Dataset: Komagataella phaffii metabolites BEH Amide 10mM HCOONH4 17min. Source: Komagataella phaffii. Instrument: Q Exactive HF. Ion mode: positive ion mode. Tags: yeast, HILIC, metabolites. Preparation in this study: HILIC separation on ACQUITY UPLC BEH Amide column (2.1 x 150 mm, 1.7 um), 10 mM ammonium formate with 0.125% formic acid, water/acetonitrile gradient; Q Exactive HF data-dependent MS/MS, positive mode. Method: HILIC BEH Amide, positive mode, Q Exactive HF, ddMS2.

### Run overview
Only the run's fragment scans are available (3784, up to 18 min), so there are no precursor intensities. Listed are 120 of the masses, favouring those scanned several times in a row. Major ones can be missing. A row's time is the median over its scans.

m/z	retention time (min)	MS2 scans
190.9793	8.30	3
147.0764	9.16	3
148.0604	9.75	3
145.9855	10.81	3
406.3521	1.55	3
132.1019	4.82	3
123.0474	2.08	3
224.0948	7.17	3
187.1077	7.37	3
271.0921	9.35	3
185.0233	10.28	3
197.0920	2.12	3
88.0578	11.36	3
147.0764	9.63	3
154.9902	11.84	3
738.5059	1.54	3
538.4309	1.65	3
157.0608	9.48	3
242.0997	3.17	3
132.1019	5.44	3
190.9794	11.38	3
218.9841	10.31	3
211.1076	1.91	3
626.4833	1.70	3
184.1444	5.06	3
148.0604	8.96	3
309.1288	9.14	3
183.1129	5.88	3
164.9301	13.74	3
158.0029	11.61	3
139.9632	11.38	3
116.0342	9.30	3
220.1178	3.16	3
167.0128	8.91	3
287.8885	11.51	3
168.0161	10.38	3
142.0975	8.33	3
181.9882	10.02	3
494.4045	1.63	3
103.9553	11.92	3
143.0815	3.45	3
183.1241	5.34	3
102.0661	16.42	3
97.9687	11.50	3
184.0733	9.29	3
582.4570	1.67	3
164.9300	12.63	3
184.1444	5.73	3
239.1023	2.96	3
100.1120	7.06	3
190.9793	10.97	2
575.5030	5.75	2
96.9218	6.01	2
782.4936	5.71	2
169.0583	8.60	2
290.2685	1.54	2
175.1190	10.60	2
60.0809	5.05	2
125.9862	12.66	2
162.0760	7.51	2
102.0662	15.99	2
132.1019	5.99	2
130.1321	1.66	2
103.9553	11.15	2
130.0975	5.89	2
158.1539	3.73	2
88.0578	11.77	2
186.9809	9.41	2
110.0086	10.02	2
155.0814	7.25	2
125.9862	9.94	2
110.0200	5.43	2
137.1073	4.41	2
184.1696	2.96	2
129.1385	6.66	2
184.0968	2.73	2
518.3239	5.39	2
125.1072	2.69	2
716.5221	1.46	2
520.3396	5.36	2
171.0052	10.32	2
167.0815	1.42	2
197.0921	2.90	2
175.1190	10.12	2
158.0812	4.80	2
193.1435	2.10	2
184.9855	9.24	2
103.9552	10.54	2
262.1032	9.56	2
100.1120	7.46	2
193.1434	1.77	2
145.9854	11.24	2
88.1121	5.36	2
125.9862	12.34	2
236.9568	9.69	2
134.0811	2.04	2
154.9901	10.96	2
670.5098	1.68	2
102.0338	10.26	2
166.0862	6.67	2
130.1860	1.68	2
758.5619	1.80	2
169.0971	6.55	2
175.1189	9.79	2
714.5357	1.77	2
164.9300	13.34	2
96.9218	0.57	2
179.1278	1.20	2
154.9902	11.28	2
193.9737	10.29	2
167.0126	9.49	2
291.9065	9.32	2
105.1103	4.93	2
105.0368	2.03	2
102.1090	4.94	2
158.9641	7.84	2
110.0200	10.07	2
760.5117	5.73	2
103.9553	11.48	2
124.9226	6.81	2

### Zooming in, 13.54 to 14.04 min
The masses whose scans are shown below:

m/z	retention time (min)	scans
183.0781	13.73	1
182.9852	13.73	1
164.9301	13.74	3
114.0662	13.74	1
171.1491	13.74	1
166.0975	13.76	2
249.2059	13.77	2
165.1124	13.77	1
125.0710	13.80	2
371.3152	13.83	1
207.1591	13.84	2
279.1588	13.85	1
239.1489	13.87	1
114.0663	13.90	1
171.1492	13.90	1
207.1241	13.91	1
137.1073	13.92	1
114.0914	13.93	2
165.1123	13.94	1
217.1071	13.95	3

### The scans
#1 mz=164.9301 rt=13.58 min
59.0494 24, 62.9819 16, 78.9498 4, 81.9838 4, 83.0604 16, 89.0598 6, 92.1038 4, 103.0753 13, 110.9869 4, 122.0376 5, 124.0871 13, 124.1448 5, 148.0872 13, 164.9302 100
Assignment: No confident match or formula.

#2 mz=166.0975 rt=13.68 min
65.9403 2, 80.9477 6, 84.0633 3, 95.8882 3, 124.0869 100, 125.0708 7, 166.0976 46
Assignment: C8H12N3O+; most likely C8H11N3O as [M+H]+. No structure assigned. Confidence 0.98. Class: Organonitrogen compounds.
Peak assignments: 166.0976 precursor | 125.0708 C6H9N2O+ | 124.0869 C6H10N3+
Chance of each structure for C8H11N3O [M+H]+: N-(2,5-dimethylpyrimidin-4-yl)acetamide, CC(=O)Nc1nc(C)ncc1C (in silico): 8% | N-(2,6-dimethylpyrimidin-4-yl)acetamide, CC(=O)Nc1cc(C)nc(C)n1 (in silico): 6% | N-(4,6-dimethylpyrimidin-2-yl)acetamide, CC(=O)Nc1nc(C)cc(C)n1: 6% | none of these: 80%

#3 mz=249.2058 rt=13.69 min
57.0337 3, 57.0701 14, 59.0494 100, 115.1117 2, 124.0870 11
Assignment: C13H29O4+; most likely C13H28O4 as [M+H]+. No structure assigned. Confidence 0.99. Class: Organooxygen compounds.
Peak assignments: 59.0494 C3H7O+ | 57.0701 C4H9+
Chance of each structure for C13H28O4 [M+H]+: Tri(propylene glycol) butyl ether, CCCCOCC(C)OCC(C)OCC(C)O: 11% | 2-[2-(2-butoxypropoxy)propoxy]propan-1-ol, CCCCOC(C)COC(C)COC(C)CO: 4% | 3-[3-(3-butoxypropoxy)propoxy]propan-1-ol, CCCCOCCCOCCCOCCCO: 3% | none of these: 82%

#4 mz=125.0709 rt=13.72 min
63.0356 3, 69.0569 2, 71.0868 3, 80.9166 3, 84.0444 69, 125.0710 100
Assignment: Ion formula C6H9N2O+; adduct and structure open. Confidence 0.98.
Peak assignments: 125.0710 precursor | 84.0444 C4H6NO+

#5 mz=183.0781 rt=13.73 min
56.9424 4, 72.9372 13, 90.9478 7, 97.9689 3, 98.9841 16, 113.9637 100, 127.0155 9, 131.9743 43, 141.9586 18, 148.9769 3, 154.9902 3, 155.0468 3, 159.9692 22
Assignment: Ion formula probably C6H16O4P+. Some main peaks are unassigned, so the spectrum may be mixed.

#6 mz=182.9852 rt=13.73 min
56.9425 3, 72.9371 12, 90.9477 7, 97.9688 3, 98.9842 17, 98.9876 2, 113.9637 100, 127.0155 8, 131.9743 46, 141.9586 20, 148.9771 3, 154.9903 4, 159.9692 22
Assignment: Reads as inorganic or metal-containing ion. Confidence 0.80.

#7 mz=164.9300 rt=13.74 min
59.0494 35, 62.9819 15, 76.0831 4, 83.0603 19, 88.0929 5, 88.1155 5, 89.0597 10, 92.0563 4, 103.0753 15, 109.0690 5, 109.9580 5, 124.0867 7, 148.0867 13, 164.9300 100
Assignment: No annotation.

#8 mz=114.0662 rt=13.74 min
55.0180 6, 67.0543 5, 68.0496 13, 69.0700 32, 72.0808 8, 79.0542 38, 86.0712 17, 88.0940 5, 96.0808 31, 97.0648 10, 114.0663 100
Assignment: Ion formula C4H8N3O+; adduct and structure open.

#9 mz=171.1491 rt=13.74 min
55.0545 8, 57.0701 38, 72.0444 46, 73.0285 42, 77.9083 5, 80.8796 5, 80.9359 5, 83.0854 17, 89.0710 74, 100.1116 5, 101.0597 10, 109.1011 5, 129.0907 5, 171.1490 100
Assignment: C9H19N2O+; most likely C9H18N2O as [M+H]+. No structure assigned. Confidence 0.94.
Peak assignments: 171.1490 precursor | 109.1011 C8H13+ | 100.1116 C6H14N+ | 89.0710 C3H9N2O+ | 83.0854 C6H11+ | 72.0444 C3H6NO+ | 57.0701 C4H9+ | 55.0545 C4H7+
Chance of each structure for C9H18N2O [M+H]+: 3-Cyclohexyl-1,1-dimethylurea, CN(C)C(=O)NC1CCCCC1: 35% | none of these: 65%

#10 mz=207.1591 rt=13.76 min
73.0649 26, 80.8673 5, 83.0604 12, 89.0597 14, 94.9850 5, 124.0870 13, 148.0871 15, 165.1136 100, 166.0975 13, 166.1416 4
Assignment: C10H23O4+; most likely C10H22O4 as [M+H]+. No structure assigned.

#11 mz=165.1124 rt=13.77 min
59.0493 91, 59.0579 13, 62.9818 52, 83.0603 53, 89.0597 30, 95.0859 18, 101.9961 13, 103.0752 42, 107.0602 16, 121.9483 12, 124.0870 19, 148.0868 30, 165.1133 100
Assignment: Ion formula C7H17O4+; adduct and structure open.

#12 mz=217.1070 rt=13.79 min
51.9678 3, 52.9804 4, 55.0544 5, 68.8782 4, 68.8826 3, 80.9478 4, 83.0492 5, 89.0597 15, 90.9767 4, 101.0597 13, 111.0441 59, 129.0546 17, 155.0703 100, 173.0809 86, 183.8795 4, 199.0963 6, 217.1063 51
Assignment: Tentatively Lactone G (AA-DEG), O=C1CCCCC(=O)OCCOCCO1 or a related isomer (C10H16O5, [M+H]+). Confidence 0.61.
Peak assignments: 217.1063 precursor | 199.0963 C10H15O4+ | 173.0809 C8H13O4+ | 155.0703 C8H11O3+ | 129.0546 C6H9O3+ | 111.0441 C6H7O2+ | 101.0597 C5H9O2+ | 89.0597 C4H9O2+ | 83.0492 C5H7O+ | 55.0544 C4H7+
Chance of each structure for C10H16O5 [M+H]+: Lactone G (AA-DEG), O=C1CCCCC(=O)OCCOCCO1: 33% | none of these: 67%

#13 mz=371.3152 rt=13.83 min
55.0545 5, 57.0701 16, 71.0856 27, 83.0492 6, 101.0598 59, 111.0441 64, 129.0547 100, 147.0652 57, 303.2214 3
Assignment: Di(2-ethylhexyl) adipate, C22H42O4, [M+H]+, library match (level 2). SMILES CCCCC(CC)COC(=O)CCCCC(=O)OCC(CC)CCCC. Compound class: Lipids and lipid-like molecules / Fatty Acyls.
Peak assignments: 147.0652 C6H11O4+ | 129.0547 C6H9O3+ | 111.0441 C6H7O2+ | 101.0598 C5H9O2+ | 83.0492 C5H7O+ | 71.0856 C5H11+ | 57.0701 C4H9+ (piece *CCCC) | 55.0545 C4H7+

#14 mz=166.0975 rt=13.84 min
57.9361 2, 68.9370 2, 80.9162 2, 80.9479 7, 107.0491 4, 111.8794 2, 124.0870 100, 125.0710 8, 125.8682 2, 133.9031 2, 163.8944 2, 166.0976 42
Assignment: C8H12N3O+; most likely C8H11N3O as [M+H]+. No structure assigned. Confidence 0.96. Class: Organonitrogen compounds.
Peak assignments: 166.0976 precursor | 125.0710 C6H9N2O+ | 124.0870 C6H10N3+ | 107.0491 C7H7O+
Chance of each structure for C8H11N3O [M+H]+: N-(2,5-dimethylpyrimidin-4-yl)acetamide, CC(=O)Nc1nc(C)ncc1C (in silico): 8% | N-(2,6-dimethylpyrimidin-4-yl)acetamide, CC(=O)Nc1cc(C)nc(C)n1 (in silico): 6% | N-(4,6-dimethylpyrimidin-2-yl)acetamide, CC(=O)Nc1nc(C)cc(C)n1: 6% | none of these: 80%

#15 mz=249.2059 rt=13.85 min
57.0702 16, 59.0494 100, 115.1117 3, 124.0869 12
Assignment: C13H29O4+; most likely C13H28O4 as [M+H]+. No structure assigned. Confidence 0.99. Class: Organooxygen compounds.
Peak assignments: 59.0494 C3H7O+ | 57.0702 C4H9+
Chance of each structure for C13H28O4 [M+H]+: Tri(propylene glycol) butyl ether, CCCCOCC(C)OCC(C)OCC(C)O: 11% | 2-[2-(2-butoxypropoxy)propoxy]propan-1-ol, CCCCOC(C)COC(C)COC(C)CO: 4% | 3-[3-(3-butoxypropoxy)propoxy]propan-1-ol, CCCCOCCCOCCCOCCCO: 3% | none of these: 82%

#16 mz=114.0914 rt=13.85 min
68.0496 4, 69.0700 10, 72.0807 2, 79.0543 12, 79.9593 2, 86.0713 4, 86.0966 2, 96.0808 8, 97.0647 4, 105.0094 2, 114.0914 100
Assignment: C6H12NO+; most likely C6H11NO as [M+H]+. No structure assigned. Confidence 0.88.
Peak assignments: 114.0914 precursor | 97.0647 C6H9O+ | 96.0808 C6H10N+ | 86.0966 C5H12N+ | 79.0543 C6H7+ | 72.0807 C4H10N+ | 69.0700 C5H9+ | 68.0496 C4H6N+
Chance of each structure for C6H11NO [M+H]+: Caprolactam, OC1=NCCCCC1: 35% | none of these: 65%

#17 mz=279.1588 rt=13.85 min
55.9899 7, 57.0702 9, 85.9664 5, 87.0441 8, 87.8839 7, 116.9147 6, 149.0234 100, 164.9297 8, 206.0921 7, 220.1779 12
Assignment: Tentatively Dibutyl phthalate, CCCCOC(=O)c1ccccc1C(=O)OCCCC or a related isomer (C16H22O4, [M+H]+). Confidence 0.53. Class: Benzene and substituted derivatives.
Peak assignments: 149.0234 C8H5O3+ | 87.0441 C4H7O2+ | 57.0702 C4H9+

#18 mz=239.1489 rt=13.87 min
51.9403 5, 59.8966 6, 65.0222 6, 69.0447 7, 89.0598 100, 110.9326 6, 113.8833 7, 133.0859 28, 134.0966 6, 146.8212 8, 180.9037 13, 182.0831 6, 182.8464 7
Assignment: Likely pentaethylene glycol, OCCOCCOCCOCCOCCO (C10H22O6, [M+H]+). Confidence 0.77.
Peak assignments: 133.0859 C6H13O3+ (piece *CCOCCOCCO) | 89.0598 C4H9O2+ (piece *CCOCCO)
Chance of each structure for C10H22O6 [M+H]+: pentaethylene glycol, OCCOCCOCCOCCOCCO: 77% | none of these: 23%

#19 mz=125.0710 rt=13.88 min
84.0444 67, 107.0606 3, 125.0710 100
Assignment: Ion formula C6H9N2O+; adduct and structure open. Confidence 1.00. Class: Diazines.
Peak assignments: 125.0710 precursor | 107.0606 C6H7N2+ | 84.0444 C4H6NO+

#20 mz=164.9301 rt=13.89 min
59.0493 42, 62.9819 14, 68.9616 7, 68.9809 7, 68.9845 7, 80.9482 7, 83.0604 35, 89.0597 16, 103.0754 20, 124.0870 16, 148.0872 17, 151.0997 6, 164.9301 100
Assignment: Unknown.

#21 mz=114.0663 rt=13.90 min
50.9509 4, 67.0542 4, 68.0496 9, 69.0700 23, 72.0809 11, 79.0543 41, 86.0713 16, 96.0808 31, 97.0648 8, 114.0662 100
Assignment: Ion formula C4H8N3O+; adduct and structure open. This scan alone may not settle the call.

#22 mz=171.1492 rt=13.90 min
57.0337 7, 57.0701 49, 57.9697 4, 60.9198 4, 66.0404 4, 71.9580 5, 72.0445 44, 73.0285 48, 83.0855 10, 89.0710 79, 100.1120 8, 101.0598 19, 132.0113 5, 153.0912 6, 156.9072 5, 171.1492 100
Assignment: C9H19N2O+; most likely C9H18N2O as [M+H]+. No structure assigned. Confidence 0.89.
Peak assignments: 171.1492 precursor | 100.1120 C6H14N+ | 89.0710 C3H9N2O+ | 83.0855 C6H11+ | 72.0445 C3H6NO+ | 57.0701 C4H9+ | 57.0337 C3H5O+
Chance of each structure for C9H18N2O [M+H]+: 3-Cyclohexyl-1,1-dimethylurea, CN(C)C(=O)NC1CCCCC1: 14% | none of these: 86%

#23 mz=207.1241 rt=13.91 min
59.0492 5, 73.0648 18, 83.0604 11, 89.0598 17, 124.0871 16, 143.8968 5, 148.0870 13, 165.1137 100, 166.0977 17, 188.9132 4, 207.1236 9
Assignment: Ion formula C10H15N4O+; adduct and structure open. Confidence 0.99.
Peak assignments: 207.1236 precursor | 166.0977 C8H12N3O+ | 165.1137 C8H13N4+ | 148.0870 C8H10N3+ | 124.0871 C6H10N3+ | 83.0604 C4H7N2+ | 73.0648 C4H9O+ | 59.0492 C3H7O+

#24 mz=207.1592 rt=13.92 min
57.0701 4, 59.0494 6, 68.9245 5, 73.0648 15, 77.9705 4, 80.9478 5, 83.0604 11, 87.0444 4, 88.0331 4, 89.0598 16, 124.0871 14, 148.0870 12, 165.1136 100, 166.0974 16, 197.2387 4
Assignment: C10H23O4+; most likely C10H22O4 as [M+H]+. No structure assigned.

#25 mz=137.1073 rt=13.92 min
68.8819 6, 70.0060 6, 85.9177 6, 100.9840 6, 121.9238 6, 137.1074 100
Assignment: C8H13N2+; most likely C8H12N2 as [M+H]+. No structure assigned.

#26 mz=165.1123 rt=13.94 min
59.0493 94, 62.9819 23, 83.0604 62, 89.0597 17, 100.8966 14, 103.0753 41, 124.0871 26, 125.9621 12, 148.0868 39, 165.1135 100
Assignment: Ion formula C7H17O4+; adduct and structure open.

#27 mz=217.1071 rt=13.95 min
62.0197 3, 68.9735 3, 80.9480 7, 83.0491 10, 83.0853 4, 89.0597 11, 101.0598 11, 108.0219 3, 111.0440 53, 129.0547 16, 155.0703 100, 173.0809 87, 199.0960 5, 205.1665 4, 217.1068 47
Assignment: Tentatively Lactone G (AA-DEG), O=C1CCCCC(=O)OCCOCCO1 or a related isomer (C10H16O5, [M+H]+). Confidence 0.61.
Peak assignments: 217.1068 precursor | 199.0960 C10H15O4+ | 173.0809 C8H13O4+ | 155.0703 C8H11O3+ | 129.0547 C6H9O3+ | 111.0440 C6H7O2+ | 101.0598 C5H9O2+ | 89.0597 C4H9O2+ | 83.0491 C5H7O+
Chance of each structure for C10H16O5 [M+H]+: Lactone G (AA-DEG), O=C1CCCCC(=O)OCCOCCO1: 34% | none of these: 66%

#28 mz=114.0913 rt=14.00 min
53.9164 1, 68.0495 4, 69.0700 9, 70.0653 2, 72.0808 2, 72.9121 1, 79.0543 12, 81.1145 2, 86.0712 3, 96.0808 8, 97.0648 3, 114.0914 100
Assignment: C6H12NO+; most likely C6H11NO as [M+H]+. No structure assigned. Confidence 0.87.
Peak assignments: 114.0914 precursor | 97.0648 C6H9O+ | 96.0808 C6H10N+ | 79.0543 C6H7+ | 72.0808 C4H10N+ | 70.0653 C4H8N+ | 69.0700 C5H9+ | 68.0495 C4H6N+
Chance of each structure for C6H11NO [M+H]+: Caprolactam, OC1=NCCCCC1: 35% | none of these: 65%

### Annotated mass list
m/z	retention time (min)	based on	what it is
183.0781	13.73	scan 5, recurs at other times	tentatively C6H16O4P+ (the spectrum may be mixed) (perhaps background, or a peak's tail)
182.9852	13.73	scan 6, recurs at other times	probably an inorganic or metal-containing ion (perhaps background, or a peak's tail)
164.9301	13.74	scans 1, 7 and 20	not assigned
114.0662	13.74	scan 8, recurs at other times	probably C4H8N3O+ (perhaps background, or a peak's tail)
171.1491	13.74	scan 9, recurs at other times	probably C9H18N2O [M+H]+ (perhaps background, or a peak's tail)
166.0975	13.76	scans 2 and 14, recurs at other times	probably C8H11N3O [M+H]+ (perhaps background, or a peak's tail)
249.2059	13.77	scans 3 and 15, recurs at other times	probably C13H28O4 [M+H]+ (perhaps background, or a peak's tail)
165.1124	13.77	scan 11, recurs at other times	probably C7H17O4+ (perhaps background, or a peak's tail)
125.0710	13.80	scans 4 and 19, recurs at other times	C6H9N2O+ (perhaps background, or a peak's tail)
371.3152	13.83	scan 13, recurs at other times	putatively Di(2-ethylhexyl) adipate, C22H42O4 [M+H]+, usually a lab contaminant (perhaps background, or a peak's tail)
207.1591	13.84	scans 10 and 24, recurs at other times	probably C10H22O4 [M+H]+ (perhaps background, or a peak's tail)
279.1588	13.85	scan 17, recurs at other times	tentatively Dibutyl phthalate or an isomer, C16H22O4 [M+H]+, usually a lab contaminant (perhaps background, or a peak's tail)
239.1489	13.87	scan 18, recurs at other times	likely pentaethylene glycol, C10H22O6 [M+H]+, usually a lab contaminant (perhaps background, or a peak's tail)
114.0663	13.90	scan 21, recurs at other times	probably C4H8N3O+ (perhaps background, or a peak's tail)
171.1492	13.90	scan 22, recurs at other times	probably C9H18N2O [M+H]+ (perhaps background, or a peak's tail)
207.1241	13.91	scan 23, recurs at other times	C10H15N4O+ (perhaps background, or a peak's tail)
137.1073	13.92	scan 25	probably C8H12N2 [M+H]+
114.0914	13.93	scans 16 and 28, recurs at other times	probably C6H11NO [M+H]+ (perhaps background, or a peak's tail)
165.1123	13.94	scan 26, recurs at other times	probably C7H17O4+ (perhaps background, or a peak's tail)
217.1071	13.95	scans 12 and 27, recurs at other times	tentatively Lactone G (AA-DEG) or an isomer, C10H16O5 [M+H]+, usually a lab contaminant (perhaps background, or a peak's tail)